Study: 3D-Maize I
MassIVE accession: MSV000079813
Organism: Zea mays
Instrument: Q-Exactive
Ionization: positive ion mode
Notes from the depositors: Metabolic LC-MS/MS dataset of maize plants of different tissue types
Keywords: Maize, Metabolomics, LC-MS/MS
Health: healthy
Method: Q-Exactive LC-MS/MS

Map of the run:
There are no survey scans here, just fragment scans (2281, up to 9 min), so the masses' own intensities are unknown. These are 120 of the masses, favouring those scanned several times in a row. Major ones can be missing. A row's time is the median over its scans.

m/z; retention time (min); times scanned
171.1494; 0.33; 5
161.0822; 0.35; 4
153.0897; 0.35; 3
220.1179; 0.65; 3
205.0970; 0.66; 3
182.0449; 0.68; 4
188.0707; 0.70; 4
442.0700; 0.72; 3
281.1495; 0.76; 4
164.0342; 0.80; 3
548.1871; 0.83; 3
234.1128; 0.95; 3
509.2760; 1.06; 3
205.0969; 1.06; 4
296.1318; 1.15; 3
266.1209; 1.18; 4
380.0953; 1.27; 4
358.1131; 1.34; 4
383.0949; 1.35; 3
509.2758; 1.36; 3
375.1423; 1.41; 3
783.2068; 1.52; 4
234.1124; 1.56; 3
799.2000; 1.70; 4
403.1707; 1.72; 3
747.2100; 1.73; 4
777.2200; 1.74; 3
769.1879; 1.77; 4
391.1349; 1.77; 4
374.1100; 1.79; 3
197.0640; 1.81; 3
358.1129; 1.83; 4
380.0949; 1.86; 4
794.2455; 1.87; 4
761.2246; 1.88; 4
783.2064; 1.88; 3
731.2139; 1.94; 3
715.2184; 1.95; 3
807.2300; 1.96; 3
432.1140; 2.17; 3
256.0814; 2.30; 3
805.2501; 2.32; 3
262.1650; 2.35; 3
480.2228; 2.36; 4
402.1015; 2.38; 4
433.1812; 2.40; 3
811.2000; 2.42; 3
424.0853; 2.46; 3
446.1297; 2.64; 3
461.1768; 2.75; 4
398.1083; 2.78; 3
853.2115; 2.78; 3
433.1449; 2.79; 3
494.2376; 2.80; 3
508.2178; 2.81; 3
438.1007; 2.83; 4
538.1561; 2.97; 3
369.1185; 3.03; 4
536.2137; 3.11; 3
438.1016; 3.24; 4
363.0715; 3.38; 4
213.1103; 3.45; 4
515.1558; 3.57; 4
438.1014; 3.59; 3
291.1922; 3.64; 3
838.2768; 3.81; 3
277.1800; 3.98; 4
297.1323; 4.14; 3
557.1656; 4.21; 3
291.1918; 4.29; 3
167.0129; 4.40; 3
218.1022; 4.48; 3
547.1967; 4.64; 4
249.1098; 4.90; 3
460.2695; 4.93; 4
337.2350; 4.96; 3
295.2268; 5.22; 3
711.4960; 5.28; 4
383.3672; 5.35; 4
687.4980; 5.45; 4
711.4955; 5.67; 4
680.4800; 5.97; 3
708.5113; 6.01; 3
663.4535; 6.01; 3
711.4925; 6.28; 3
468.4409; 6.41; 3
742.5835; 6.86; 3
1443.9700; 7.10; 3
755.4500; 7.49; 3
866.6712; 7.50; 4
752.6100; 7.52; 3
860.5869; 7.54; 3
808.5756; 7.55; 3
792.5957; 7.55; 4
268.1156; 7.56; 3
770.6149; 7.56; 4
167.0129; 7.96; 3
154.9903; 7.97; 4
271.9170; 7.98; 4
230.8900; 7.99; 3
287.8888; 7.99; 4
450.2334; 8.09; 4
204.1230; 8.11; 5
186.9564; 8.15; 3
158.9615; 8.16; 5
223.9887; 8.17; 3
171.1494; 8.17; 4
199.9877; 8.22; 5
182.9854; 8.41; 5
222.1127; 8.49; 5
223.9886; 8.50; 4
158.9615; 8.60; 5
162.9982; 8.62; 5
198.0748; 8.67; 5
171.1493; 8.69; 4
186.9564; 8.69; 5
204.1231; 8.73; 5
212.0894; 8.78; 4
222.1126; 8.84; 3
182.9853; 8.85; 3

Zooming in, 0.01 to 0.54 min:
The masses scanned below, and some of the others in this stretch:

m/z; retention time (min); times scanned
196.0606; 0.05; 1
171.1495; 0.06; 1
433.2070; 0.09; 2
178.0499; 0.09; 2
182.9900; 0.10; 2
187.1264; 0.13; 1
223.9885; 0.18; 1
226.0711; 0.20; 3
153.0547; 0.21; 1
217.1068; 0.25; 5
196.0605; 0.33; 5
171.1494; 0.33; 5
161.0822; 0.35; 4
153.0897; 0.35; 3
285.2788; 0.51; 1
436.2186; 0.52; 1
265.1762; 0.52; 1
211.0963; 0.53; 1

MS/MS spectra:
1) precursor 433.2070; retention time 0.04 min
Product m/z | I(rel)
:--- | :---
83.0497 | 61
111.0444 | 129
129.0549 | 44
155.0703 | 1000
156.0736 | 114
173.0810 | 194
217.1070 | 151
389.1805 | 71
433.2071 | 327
Tentatively 1,4,7,14,17,20-hexaoxacyclohexacosane-8,13,21,26-tetrone, O=C1CCCCC(=O)OCCOCCOC(=O)CCCCC(=O)OCCOCCO1 (C20H32O10, [M+H]+). Likely class: Carboxylic acids and derivatives.
Structure candidates for C20H32O10 [M+H]+, most likely first: 1,4,7,14,17,20-hexaoxacyclohexacosane-8,13,21,26-tetrone, O=C1CCCCC(=O)OCCOCCOC(=O)CCCCC(=O)OCCOCCO1 (0.67); none of these (0.33)
Annotated peaks: 83.0497: C5H7O+; 111.0444: C6H7O2+; 129.0549: C6H9O3+; 155.0703: C8H11O3+; 173.0810: C8H13O4+; 217.1070: C10H17O5+; 389.1805: C18H29O9+ (C2H4O lost); 433.2071: C20H33O10+ precursor

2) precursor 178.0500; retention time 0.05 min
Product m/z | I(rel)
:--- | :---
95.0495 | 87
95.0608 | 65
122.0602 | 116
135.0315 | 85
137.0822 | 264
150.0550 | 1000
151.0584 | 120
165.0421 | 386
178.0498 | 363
Best ion formula, uncertain: C9H8NO3+.
Annotated peaks: 95.0495: C6H7O+ (C3HNO2 lost); 122.0602: C7H8NO+ (C2O2 lost); 150.0550: C8H8NO2+ (CO lost); 165.0421: C8H7NO3+•; 178.0498: C9H8NO3+ precursor

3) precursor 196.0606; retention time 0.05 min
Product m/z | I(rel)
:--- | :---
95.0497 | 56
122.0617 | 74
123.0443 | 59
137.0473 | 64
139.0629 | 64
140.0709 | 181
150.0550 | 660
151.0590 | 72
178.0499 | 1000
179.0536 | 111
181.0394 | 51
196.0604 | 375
Tentatively 2-Hydroxy-7-methoxy-2H-1,4-benzoxazin-3(4H)-one, COc1ccc2c(c1)OC(O)C(=O)N2 (C9H9NO4, [M+H]+).
Structure candidates for C9H9NO4 [M+H]+, most likely first: 2-Hydroxy-7-methoxy-2H-1,4-benzoxazin-3(4H)-one, COc1ccc2c(c1)OC(O)C(=O)N2 (0.55); none of these (0.45)
Annotated peaks: 95.0497: C6H7O+; 123.0443: C7H7O2+ (C2H3NO2 lost); 140.0709: C7H10NO2+ (C2O2 lost); 150.0550: C8H8NO2+ (CH2O2 lost); 178.0499: C9H8NO3+ (H2O lost); 196.0604: C9H10NO4+ precursor

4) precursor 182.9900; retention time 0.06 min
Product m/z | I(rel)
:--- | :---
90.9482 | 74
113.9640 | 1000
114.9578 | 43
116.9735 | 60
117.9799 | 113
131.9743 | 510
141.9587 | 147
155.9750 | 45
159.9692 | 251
Reads as inorganic or metal-containing ion.

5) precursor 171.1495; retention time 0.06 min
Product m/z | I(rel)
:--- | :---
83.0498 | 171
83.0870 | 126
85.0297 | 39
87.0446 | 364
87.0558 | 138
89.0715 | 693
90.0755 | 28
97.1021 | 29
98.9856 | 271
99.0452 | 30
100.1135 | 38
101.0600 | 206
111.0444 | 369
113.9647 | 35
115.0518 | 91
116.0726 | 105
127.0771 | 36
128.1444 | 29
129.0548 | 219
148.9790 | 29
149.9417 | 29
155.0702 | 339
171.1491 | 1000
Best ion formula, uncertain: C9H19N2O+.

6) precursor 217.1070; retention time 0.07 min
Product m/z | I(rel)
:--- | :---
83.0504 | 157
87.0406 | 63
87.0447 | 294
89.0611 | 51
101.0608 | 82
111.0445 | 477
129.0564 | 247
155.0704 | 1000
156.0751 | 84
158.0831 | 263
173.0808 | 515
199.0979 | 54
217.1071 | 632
[M+H]+ of C10H16O5; a weak lead is Lactone G (AA-DEG), O=C1CCCCC(=O)OCCOCCO1 or something close to it.
Structure candidates for C10H16O5 [M+H]+, most likely first: Lactone G (AA-DEG), O=C1CCCCC(=O)OCCOCCO1 (0.36); none of these (0.64)
Annotated peaks: 87.0447: C4H7O2+; 101.0608: C5H9O2+; 111.0445: C6H7O2+; 155.0704: C8H11O3+ (C2H6O2 lost); 173.0808: C8H13O4+ (C2H4O lost); 199.0979: C10H15O4+ (H2O lost); 217.1071: C10H17O5+ precursor

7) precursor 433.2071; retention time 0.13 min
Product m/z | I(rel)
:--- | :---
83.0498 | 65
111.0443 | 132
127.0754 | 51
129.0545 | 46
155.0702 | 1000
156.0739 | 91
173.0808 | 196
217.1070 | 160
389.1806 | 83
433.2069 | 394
Tentatively 1,4,7,14,17,20-hexaoxacyclohexacosane-8,13,21,26-tetrone, O=C1CCCCC(=O)OCCOCCOC(=O)CCCCC(=O)OCCOCCO1 (C20H32O10, [M+H]+). Likely class: Carboxylic acids and derivatives.
Structure candidates for C20H32O10 [M+H]+, most likely first: 1,4,7,14,17,20-hexaoxacyclohexacosane-8,13,21,26-tetrone, O=C1CCCCC(=O)OCCOCCOC(=O)CCCCC(=O)OCCOCCO1 (0.67); none of these (0.33)
Annotated peaks: 83.0498: C5H7O+; 111.0443: C6H7O2+; 127.0754: C7H11O2+; 129.0545: C6H9O3+; 155.0702: C8H11O3+; 173.0808: C8H13O4+; 217.1070: C10H17O5+; 389.1806: C18H29O9+ (C2H4O lost); 433.2069: C20H33O10+ precursor

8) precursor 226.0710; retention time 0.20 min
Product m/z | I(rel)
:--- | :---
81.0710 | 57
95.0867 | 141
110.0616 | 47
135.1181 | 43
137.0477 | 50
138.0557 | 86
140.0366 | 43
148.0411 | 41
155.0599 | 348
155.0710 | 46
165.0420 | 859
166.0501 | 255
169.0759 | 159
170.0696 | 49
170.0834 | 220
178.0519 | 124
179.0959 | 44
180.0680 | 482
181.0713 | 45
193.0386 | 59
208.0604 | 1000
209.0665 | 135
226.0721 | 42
Ion C10H12NO5+, likely [M+H]+ of C10H11NO5; structure open.
Structure candidates for C10H11NO5 [M+H]+, most likely first: HM2BOA, COc1ccc2c(c1OC)OC(O)C(=O)N2 (0.24); 4-hydroxy-7,8-dimethoxy-1,4-benzoxazin-3-one, COc1ccc2c(c1OC)OCC(=O)N2O (0.06); COc1cc(O)c(NC(=O)C=O)c(OC)c1 (in silico) (0.05); none of these (0.65)
Annotated peaks: 81.0710: C6H9+; 95.0867: C7H11+; 138.0557: C7H8NO2+ (C3H4O3 lost); 155.0710: C8H11O3+ (C2HNO2 lost); 165.0420: C8H7NO3+•; 166.0501: C8H8NO3+ (C2H4O2 lost); 208.0604: C10H10NO4+ (H2O lost); 226.0721: C10H12NO5+ precursor

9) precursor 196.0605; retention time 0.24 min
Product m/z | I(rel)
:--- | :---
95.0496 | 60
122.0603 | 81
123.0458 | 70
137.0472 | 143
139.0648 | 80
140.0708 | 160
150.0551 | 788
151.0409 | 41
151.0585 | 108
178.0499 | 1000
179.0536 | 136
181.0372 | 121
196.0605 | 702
Tentatively 2-Hydroxy-7-methoxy-2H-1,4-benzoxazin-3(4H)-one, COc1ccc2c(c1)OC(O)C(=O)N2 (C9H9NO4, [M+H]+).
Structure candidates for C9H9NO4 [M+H]+, most likely first: 2-Hydroxy-7-methoxy-2H-1,4-benzoxazin-3(4H)-one, COc1ccc2c(c1)OC(O)C(=O)N2 (0.53); none of these (0.47)
Annotated peaks: 95.0496: C6H7O+; 122.0603: C7H8NO+ (C2H2O3 lost); 137.0472: C7H7NO2+•; 140.0708: C7H10NO2+ (C2O2 lost); 150.0551: C8H8NO2+ (CH2O2 lost); 178.0499: C9H8NO3+ (H2O lost); 181.0372: C8H7NO4+•; 196.0605: C9H10NO4+ precursor

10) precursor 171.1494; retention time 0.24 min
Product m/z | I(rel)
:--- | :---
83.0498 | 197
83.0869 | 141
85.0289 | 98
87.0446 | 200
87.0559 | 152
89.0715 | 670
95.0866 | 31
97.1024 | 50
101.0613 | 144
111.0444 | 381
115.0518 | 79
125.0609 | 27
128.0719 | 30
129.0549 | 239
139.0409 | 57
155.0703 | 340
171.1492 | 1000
Best ion formula, uncertain: C9H19N2O+.

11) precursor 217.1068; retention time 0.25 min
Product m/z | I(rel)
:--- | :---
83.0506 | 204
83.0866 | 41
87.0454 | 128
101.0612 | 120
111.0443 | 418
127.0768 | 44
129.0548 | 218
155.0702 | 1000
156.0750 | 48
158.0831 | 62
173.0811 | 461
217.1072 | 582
Ion formula C10H17O5+; adduct and structure open.
Annotated peaks: 83.0866: C6H11+; 111.0443: C6H7O2+; 129.0548: C6H9O3+ (C4H8O2 lost); 155.0702: C8H11O3+ (C2H6O2 lost); 173.0811: C8H13O4+ (C2H4O lost); 217.1072: C10H17O5+ precursor

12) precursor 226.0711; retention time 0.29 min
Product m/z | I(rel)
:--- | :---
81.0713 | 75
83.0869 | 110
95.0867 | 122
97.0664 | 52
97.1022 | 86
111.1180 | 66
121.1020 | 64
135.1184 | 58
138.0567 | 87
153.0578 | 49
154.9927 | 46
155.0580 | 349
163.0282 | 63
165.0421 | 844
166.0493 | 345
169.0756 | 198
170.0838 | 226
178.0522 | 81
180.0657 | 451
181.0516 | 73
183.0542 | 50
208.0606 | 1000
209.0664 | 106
Ion C10H12NO5+, likely [M+H]+ of C10H11NO5; structure open.
Structure candidates for C10H11NO5 [M+H]+, most likely first: HM2BOA, COc1ccc2c(c1OC)OC(O)C(=O)N2 (0.24); 4-hydroxy-7,8-dimethoxy-1,4-benzoxazin-3-one, COc1ccc2c(c1OC)OCC(=O)N2O (0.06); COc1cc(O)c(NC(=O)C=O)c(OC)c1 (in silico) (0.05); none of these (0.65)
Annotated peaks: 95.0867: C7H11+; 155.0580: C7H9NO3+•; 165.0421: C8H7NO3+•; 180.0657: C9H10NO3+ (CH2O2 lost); 208.0606: C10H10NO4+ (H2O lost)

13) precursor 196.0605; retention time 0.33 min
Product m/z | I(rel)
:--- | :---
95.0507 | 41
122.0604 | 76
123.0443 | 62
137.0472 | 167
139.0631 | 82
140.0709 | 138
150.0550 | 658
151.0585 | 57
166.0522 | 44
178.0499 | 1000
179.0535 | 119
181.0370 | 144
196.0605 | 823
Tentatively 2-Hydroxy-7-methoxy-2H-1,4-benzoxazin-3(4H)-one, COc1ccc2c(c1)OC(O)C(=O)N2 (C9H9NO4, [M+H]+).
Structure candidates for C9H9NO4 [M+H]+, most likely first: 2-Hydroxy-7-methoxy-2H-1,4-benzoxazin-3(4H)-one, COc1ccc2c(c1)OC(O)C(=O)N2 (0.53); none of these (0.47)
Annotated peaks: 122.0604: C7H8NO+ (C2H2O3 lost); 123.0443: C7H7O2+ (C2H3NO2 lost); 137.0472: C7H7NO2+•; 140.0709: C7H10NO2+ (C2O2 lost); 150.0550: C8H8NO2+ (CH2O2 lost); 178.0499: C9H8NO3+ (H2O lost); 181.0370: C8H7NO4+•; 196.0605: C9H10NO4+ precursor

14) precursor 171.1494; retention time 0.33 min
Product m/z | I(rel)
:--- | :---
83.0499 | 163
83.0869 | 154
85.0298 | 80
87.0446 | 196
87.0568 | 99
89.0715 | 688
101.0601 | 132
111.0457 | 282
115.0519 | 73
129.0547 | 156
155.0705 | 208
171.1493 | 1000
Best ion formula, uncertain: C9H19N2O+.

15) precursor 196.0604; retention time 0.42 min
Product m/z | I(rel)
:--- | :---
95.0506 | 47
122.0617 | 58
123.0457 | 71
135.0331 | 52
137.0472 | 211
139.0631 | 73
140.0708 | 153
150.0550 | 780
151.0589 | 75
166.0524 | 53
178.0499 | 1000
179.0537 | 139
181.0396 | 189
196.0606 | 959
Tentatively 2-Hydroxy-7-methoxy-2H-1,4-benzoxazin-3(4H)-one, COc1ccc2c(c1)OC(O)C(=O)N2 (C9H9NO4, [M+H]+).
Structure candidates for C9H9NO4 [M+H]+, most likely first: 2-Hydroxy-7-methoxy-2H-1,4-benzoxazin-3(4H)-one, COc1ccc2c(c1)OC(O)C(=O)N2 (0.53); none of these (0.47)
Annotated peaks: 137.0472: C7H7NO2+•; 140.0708: C7H10NO2+ (C2O2 lost); 150.0550: C8H8NO2+ (CH2O2 lost); 178.0499: C9H8NO3+ (H2O lost); 196.0606: C9H10NO4+ precursor

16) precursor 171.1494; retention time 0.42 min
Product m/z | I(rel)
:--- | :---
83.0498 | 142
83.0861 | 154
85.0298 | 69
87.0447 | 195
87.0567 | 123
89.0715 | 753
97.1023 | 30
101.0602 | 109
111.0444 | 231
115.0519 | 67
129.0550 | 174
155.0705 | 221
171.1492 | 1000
Best ion formula, uncertain: C9H19N2O+.

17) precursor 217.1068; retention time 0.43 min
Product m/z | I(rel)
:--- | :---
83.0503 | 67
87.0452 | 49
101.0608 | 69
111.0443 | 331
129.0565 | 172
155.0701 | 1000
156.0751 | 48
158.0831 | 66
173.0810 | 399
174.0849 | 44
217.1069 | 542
[M+H]+ of C10H16O5; a weak lead is Lactone G (AA-DEG), O=C1CCCCC(=O)OCCOCCO1 or something close to it.
Structure candidates for C10H16O5 [M+H]+, most likely first: Lactone G (AA-DEG), O=C1CCCCC(=O)OCCOCCO1 (0.36); none of these (0.64)
Annotated peaks: 83.0503: C5H7O+; 87.0452: C4H7O2+; 101.0608: C5H9O2+; 111.0443: C6H7O2+; 155.0701: C8H11O3+ (C2H6O2 lost); 173.0810: C8H13O4+ (C2H4O lost); 217.1069: C10H17O5+ precursor

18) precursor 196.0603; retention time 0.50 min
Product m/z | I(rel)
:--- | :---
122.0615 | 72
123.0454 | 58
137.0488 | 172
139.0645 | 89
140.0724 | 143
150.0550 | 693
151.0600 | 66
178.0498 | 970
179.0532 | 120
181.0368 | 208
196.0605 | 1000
Ion C9H10NO4+, likely [M+H]+ of C9H9NO4; structure open. A better scan would help confirm this.
Structure candidates for C9H9NO4 [M+H]+, most likely first: 2-Hydroxy-7-methoxy-2H-1,4-benzoxazin-3(4H)-one, COc1ccc2c(c1)OC(O)C(=O)N2 (0.31); none of these (0.69)
Annotated peaks: 150.0550: C8H8NO2+ (CH2O2 lost); 178.0498: C9H8NO3+ (H2O lost); 181.0368: C8H7NO4+•; 196.0605: C9H10NO4+ precursor

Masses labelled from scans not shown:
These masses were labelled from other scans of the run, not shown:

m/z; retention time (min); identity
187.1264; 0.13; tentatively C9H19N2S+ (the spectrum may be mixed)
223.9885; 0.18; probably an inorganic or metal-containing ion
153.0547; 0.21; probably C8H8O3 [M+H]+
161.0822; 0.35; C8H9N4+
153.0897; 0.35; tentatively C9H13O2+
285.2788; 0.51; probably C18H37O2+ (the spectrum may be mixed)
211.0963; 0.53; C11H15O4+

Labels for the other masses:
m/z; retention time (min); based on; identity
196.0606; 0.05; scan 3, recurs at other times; tentatively 2-Hydroxy-7-methoxy-2H-1,4-benzoxazin-3(4H)-one, C9H9NO4 [M+H]+ (perhaps background, or a peak's tail)
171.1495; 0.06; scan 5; tentatively C9H19N2O+
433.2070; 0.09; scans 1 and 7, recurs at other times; tentatively 1,4,7,14,17,20-hexaoxacyclohexacosane-8,13,21,26-tetrone, C20H32O10 [M+H]+, usually a lab contaminant (perhaps background, or a peak's tail)
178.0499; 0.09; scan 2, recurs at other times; tentatively C9H8NO3+ (perhaps background, or a peak's tail)
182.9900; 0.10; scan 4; probably an inorganic or metal-containing ion
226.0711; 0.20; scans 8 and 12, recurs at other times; probably C10H11NO5 [M+H]+ (perhaps background, or a peak's tail)
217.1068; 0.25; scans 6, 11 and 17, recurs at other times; tentatively Lactone G (AA-DEG) or an isomer, C10H16O5 [M+H]+, usually a lab contaminant (perhaps background, or a peak's tail)
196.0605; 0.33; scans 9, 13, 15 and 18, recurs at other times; tentatively 2-Hydroxy-7-methoxy-2H-1,4-benzoxazin-3(4H)-one, C9H9NO4 [M+H]+ (perhaps background, or a peak's tail)
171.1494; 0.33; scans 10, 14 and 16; tentatively C9H19N2O+
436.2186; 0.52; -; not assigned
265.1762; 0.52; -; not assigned